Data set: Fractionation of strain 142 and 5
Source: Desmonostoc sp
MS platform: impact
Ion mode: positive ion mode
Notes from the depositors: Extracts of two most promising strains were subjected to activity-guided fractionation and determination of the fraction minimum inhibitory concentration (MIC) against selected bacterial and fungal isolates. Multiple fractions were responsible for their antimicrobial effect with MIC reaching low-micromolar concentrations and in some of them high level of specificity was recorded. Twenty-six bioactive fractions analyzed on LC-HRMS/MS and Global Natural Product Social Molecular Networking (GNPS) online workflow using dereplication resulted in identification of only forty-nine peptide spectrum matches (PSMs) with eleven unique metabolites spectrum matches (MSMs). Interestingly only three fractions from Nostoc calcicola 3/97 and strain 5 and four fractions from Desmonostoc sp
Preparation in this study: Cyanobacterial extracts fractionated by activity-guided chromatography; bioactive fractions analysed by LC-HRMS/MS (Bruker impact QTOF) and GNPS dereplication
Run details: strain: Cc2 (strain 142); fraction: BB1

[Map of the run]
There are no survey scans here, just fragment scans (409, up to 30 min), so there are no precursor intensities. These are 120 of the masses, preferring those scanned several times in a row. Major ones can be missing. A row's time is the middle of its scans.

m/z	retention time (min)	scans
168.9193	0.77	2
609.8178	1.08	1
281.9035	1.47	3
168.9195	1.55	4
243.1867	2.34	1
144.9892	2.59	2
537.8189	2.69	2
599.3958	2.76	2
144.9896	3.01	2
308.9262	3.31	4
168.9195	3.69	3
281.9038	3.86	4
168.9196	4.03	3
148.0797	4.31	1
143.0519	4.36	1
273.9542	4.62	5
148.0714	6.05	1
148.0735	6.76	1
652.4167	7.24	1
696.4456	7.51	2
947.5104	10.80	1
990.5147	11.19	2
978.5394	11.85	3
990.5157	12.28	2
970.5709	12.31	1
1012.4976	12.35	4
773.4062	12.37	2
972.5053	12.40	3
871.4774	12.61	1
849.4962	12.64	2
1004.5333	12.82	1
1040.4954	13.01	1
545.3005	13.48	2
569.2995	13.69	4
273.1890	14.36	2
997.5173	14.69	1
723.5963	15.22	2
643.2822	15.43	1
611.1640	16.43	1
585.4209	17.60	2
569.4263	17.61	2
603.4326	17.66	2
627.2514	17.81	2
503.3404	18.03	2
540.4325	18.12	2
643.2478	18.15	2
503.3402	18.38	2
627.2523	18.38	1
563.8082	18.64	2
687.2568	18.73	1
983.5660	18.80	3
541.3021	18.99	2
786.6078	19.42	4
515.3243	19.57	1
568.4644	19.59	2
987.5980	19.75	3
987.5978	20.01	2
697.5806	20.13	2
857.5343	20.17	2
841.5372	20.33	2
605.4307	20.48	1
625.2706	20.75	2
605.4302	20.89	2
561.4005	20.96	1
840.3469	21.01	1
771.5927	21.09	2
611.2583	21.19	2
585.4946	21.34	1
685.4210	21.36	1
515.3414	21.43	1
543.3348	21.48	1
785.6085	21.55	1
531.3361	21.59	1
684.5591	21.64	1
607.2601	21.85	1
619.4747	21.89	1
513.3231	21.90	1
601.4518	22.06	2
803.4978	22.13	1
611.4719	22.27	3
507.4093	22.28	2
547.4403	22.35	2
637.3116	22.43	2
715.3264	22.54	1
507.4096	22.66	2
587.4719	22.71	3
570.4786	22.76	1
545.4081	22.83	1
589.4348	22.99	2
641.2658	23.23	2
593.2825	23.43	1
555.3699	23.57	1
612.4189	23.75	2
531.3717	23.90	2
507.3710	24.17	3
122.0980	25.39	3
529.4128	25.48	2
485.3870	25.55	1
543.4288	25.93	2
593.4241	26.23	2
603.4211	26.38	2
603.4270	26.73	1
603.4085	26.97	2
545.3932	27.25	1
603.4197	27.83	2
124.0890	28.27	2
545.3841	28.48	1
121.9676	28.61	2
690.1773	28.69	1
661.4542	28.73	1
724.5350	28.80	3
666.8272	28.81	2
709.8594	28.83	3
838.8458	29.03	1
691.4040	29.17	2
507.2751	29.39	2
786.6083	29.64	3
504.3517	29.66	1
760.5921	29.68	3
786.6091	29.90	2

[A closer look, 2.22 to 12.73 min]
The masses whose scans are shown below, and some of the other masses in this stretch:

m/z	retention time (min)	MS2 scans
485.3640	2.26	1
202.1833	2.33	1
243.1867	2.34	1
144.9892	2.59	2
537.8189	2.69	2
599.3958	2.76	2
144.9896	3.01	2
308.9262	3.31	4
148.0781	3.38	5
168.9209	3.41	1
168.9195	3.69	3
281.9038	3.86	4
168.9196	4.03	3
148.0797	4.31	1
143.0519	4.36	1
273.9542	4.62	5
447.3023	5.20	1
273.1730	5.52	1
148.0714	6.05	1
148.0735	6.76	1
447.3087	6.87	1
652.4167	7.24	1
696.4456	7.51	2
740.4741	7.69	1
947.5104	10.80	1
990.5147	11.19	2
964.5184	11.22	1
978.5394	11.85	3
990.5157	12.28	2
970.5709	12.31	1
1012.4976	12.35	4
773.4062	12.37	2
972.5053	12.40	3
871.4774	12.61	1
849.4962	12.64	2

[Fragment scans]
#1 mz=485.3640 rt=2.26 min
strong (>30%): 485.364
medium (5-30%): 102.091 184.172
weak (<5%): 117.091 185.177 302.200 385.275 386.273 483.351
C26H49N2O6+; most likely C26H48N2O6 as [M+H]+. No structure assigned. Estimated probability 0.97.
Peak assignments:
- 485.364: precursor
- 386.273: C24H36NO3+
- 302.200: C15H28NO5+ (C11H21NO lost)
- 184.172: C11H22NO+
- 117.091: C6H13O2+
- 102.091: C5H12NO+
Ranked candidates for C26H48N2O6 [M+H]+:
- CC1(C)CC(OC(=O)CCC(=O)OC2CC(C)(C)N(CCO)C(C)(C)C2)CC(C)(C)N1CCO 0.49
- CCON1C(C)(C)CC(OC(=O)CCC(=O)OC2CC(C)(C)N(OCC)C(C)(C)C2)CC1(C)C 0.05
- other 0.46

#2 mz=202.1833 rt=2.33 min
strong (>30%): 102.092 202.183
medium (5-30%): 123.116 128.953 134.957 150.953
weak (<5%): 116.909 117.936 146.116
[M+H]+ of C11H23NO2; best candidate, uncertain: 4-Hydroxy-1-(2-hydroxyethyl)-2,2,6,6-tetramethylpiperidine, CC1(C)CC(O)CC(C)(C)N1CCO. This scan alone may not settle the call. Estimated probability 0.58.
Peak assignments:
- 202.183: precursor
- 102.092: C5H12NO+ (C6H12O lost)
Ranked candidates for C11H23NO2 [M+H]+:
- 4-Hydroxy-1-(2-hydroxyethyl)-2,2,6,6-tetramethylpiperidine, CC1(C)CC(O)CC(C)(C)N1CCO 0.58
- 1-(2-hydroxyethyl)-2,2,5,6-tetramethylpiperidin-4-ol, CC1C(O)CC(C)(C)N(CCO)C1C 0.03
- other 0.39

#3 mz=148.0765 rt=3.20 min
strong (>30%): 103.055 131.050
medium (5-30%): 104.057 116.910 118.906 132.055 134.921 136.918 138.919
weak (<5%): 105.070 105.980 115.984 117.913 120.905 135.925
Ion formula C9H10NO+; adduct and structure open. Estimated probability 1.00.
Peak assignments:
- 131.050: C9H7O+ (NH3 lost)
- 105.070: C8H9+ (HNCO lost)
- 103.055: C8H7+ (CH3NO lost)

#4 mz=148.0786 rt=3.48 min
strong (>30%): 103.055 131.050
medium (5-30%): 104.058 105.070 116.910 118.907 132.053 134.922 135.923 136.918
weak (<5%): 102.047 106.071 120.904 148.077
Ion formula C9H10NO+; adduct and structure open. Estimated probability 1.00.
Peak assignments:
- 148.077: precursor
- 131.050: C9H7O+ (NH3 lost)
- 105.070: C8H9+ (HNCO lost)
- 103.055: C8H7+ (CH3NO lost)

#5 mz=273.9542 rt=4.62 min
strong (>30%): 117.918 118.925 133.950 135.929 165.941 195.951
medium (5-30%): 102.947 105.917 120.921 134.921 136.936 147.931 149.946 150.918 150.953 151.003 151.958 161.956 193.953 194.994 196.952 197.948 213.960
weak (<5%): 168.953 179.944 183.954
Likely inorganic or metal-containing ion. Estimated probability 0.80.

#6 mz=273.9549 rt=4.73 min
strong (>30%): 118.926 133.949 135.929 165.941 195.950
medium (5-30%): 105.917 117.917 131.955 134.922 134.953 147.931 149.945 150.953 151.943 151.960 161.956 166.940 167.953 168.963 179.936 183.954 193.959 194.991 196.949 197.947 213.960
Likely inorganic or metal-containing ion. Estimated probability 0.80.

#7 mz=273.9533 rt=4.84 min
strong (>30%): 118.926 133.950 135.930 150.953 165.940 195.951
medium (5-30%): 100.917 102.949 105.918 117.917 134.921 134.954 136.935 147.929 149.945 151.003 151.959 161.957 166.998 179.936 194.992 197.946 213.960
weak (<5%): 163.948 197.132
Likely inorganic or metal-containing ion. Estimated probability 0.80.

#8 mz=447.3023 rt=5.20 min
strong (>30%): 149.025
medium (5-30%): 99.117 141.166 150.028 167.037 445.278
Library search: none. No confident formula. Small ions: 141.166 C10H21+, 99.117 C7H15+.

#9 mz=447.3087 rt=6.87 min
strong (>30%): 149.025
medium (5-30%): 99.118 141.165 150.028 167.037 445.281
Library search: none. No confident formula. Small ions: 141.165 C10H21+, 99.118 C7H15+.

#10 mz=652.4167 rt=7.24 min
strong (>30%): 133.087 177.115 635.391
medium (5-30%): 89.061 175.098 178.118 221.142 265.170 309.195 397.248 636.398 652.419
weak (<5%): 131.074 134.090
Tentative: HO-PEG14-OH (C28H58O15, [M+NH4]+), OCCOCCOCCOCCOCCOCCOCCOCCOCCOCCOCCOCCOCCOCCO, or a close isomer.
Peak assignments:
- 652.419: precursor
- 635.391: C28H59O15+ (NH3 lost)
- 309.195: C14H29O7+
- 221.142: C10H21O5+
- 177.115: C8H17O4+
- 175.098: C8H15O4+
- 133.087: C6H13O3+
- 89.061: C4H9O2+

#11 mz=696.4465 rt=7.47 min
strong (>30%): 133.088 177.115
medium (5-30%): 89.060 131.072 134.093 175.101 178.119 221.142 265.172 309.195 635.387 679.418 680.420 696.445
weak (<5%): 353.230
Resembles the [M+NH4]+ spectrum of HO-PEG13-OH (OCCOCCOCCOCCOCCOCCOCCOCCOCCOCCOCCOCCOCCO, m/z 608.3852); the precursor differs by +C4H8O2. (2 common, 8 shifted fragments) Formula C30H62O16, [M+NH4]+. The scaffold is a hypothesis.
Peak assignments:
- 696.445: precursor
- 353.230: C27H29+
- 309.195: C14H29O7+
- 177.115: C8H17O4+
- 133.088: C6H13O3+
- 89.060: C4H9O2+

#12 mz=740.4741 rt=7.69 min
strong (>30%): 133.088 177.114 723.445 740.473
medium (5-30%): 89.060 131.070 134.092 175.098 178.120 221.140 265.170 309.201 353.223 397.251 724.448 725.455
Likely HO-PEG16-OH, OCCOCCOCCOCCOCCOCCOCCOCCOCCOCCOCCOCCOCCOCCOCCOCCO or a close isomer (C32H66O17, [M+NH4]+). Estimated probability 0.74.
Peak assignments:
- 740.473: precursor
- 723.445: C32H67O17+ (NH3 lost)
- 221.140: C10H21O5+
- 177.114: C8H17O4+
- 175.098: C8H15O4+
- 133.088: C6H13O3+
- 131.070: C6H11O3+
- 89.060: C4H9O2+
Ranked candidates for C32H66O17 [M+NH4]+:
- HO-PEG16-OH, OCCOCCOCCOCCOCCOCCOCCOCCOCCOCCOCCOCCOCCOCCOCCOCCO 0.40
- other 0.60

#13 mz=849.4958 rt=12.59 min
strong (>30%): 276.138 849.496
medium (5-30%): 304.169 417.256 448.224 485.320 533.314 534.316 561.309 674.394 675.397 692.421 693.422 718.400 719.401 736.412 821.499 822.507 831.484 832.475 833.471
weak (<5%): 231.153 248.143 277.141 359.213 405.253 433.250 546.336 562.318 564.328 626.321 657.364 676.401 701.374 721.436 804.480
Tentatively Anabaenopeptin SA7, CCC(C)C(NC(=O)NC1CCCCNC(=O)C(Cc2ccccc2)NC(=O)C(CC(N)=O)N(C)C(=O)C(CCCc2ccccc2)NC(=O)C(C(C)CC)NC1=O)C(=O)O or a related isomer (C44H64N8O9, [M+H]+). Estimated probability 0.52.
Peak assignments:
- 849.496: precursor
- 833.471: C43H61N8O9+ (CH4 lost)
- 832.475: C44H62N7O9+ (NH3 lost)
- 831.484: C44H63N8O8+ (H2O lost)
- 821.499: C43H65N8O8+ (CO lost)
- 804.480: C43H62N7O8+ (CH3NO lost)
- 248.143: C13H18N3O2+
- 231.153: C14H19N2O+

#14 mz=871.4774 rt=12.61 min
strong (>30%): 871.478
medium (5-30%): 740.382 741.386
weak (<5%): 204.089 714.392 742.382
Appears at about the same time as scan 13, and the two masses fit one molecule, C44H64N8O9, as [M+H]+ there and [M+Na]+ here. Tentatively Anabaenopeptin SA7, CCC(C)C(NC(=O)NC1CCCCNC(=O)C(Cc2ccccc2)NC(=O)C(CC(N)=O)N(C)C(=O)C(CCCc2ccccc2)NC(=O)C(C(C)CC)NC1=O)C(=O)O or a related isomer (C44H64N8O9, [M+Na]+). This ion alone may not settle the call. Estimated probability 0.51.

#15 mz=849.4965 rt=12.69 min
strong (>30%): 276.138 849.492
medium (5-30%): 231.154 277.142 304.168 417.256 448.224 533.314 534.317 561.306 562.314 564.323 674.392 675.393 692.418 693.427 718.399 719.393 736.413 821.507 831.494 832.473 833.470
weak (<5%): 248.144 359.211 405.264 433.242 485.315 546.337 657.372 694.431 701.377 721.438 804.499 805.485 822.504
Tentatively Anabaenopeptin SA7, CCC(C)C(NC(=O)NC1CCCCNC(=O)C(Cc2ccccc2)NC(=O)C(CC(N)=O)N(C)C(=O)C(CCCc2ccccc2)NC(=O)C(C(C)CC)NC1=O)C(=O)O or a related isomer (C44H64N8O9, [M+H]+). Estimated probability 0.52.
Peak assignments:
- 849.492: precursor
- 833.470: C43H61N8O9+ (CH4 lost)
- 832.473: C44H62N7O9+ (NH3 lost)
- 821.507: C43H65N8O8+ (CO lost)
- 304.168: C16H22N3O3+

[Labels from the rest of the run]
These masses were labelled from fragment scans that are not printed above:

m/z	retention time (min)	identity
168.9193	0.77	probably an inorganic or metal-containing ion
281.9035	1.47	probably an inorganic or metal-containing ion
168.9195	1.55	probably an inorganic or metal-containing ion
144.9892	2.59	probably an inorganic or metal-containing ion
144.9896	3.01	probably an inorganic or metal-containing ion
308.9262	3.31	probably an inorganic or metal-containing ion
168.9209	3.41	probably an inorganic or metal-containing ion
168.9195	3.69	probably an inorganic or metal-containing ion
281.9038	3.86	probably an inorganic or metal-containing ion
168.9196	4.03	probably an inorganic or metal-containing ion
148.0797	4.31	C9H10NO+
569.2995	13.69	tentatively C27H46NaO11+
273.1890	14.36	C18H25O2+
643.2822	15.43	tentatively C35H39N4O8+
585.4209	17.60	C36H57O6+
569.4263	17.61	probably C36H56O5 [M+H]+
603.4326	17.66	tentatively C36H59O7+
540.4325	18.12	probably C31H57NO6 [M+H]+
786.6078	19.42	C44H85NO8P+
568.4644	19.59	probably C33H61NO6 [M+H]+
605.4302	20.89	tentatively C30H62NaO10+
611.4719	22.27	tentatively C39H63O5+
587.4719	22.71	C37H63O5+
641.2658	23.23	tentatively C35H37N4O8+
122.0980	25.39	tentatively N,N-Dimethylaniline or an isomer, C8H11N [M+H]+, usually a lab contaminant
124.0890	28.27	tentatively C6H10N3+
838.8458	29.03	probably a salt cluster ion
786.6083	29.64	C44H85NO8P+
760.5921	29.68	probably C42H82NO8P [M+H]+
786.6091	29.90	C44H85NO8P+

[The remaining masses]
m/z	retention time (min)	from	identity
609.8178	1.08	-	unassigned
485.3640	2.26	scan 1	probably C26H48N2O6 [M+H]+
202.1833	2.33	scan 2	tentatively 4-Hydroxy-1-(2-hydroxyethyl)-2,2,6,6-tetramethylpiperidine, C11H23NO2 [M+H]+, usually a lab contaminant
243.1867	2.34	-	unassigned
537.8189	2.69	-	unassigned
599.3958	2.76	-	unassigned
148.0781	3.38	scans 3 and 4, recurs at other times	C9H10NO+ (perhaps background, or a peak's tail)
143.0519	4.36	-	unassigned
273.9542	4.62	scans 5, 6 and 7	probably an inorganic or metal-containing ion
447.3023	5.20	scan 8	unassigned
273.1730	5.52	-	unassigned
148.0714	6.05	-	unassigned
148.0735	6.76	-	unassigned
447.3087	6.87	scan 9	unassigned
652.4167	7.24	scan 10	tentatively HO-PEG14-OH or an isomer, C28H58O15 [M+NH4]+, usually a lab contaminant
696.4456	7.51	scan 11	probably C30H62O16 [M+NH4]+
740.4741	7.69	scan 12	likely HO-PEG16-OH or an isomer, C32H66O17 [M+NH4]+, usually a lab contaminant
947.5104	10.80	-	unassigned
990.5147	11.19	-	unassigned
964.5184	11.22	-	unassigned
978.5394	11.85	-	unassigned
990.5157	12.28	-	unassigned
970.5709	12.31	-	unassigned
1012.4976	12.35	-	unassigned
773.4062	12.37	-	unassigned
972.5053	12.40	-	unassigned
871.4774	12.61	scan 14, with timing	probably [M+Na]+ of the molecule that gives 849.4962 (tentatively Anabaenopeptin SA7 or an isomer)
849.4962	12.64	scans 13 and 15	tentatively Anabaenopeptin SA7 or an isomer, C44H64N8O9 [M+H]+
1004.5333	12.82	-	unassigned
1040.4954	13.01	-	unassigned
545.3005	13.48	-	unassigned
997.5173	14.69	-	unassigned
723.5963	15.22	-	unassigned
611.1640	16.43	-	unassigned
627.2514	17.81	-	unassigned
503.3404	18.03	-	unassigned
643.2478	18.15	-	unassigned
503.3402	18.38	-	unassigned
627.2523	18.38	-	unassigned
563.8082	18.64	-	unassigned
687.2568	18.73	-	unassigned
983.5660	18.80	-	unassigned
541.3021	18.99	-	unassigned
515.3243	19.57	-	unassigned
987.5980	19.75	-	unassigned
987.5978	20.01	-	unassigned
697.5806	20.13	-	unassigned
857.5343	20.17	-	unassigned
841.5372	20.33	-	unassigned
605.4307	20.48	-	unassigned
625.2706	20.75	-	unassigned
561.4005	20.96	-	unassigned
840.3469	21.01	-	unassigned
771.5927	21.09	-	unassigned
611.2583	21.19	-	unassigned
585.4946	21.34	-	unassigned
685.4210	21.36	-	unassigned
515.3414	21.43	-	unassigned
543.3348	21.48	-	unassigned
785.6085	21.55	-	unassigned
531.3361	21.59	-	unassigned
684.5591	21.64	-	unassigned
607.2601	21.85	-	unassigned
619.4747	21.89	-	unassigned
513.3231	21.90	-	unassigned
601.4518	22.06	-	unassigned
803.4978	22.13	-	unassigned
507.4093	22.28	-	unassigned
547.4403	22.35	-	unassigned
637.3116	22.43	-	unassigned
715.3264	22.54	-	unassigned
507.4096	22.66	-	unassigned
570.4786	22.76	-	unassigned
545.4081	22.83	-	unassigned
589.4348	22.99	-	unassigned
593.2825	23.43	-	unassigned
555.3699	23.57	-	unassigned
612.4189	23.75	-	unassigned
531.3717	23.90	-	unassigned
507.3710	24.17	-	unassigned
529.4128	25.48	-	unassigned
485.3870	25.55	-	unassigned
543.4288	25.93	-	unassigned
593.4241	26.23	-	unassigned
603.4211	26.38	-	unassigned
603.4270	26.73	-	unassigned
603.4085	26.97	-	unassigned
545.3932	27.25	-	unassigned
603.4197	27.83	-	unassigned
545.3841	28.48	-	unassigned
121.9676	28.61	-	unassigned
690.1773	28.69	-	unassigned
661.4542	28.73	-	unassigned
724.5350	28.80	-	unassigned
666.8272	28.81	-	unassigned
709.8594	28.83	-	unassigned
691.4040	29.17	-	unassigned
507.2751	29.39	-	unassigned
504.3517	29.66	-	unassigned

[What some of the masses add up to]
- At 12.64 min, 2 masses probably come from one molecule, tentatively Anabaenopeptin SA7 or an isomer (C44H64N8O9): 849.4962 [M+H]+ and 871.4774 [M+Na]+.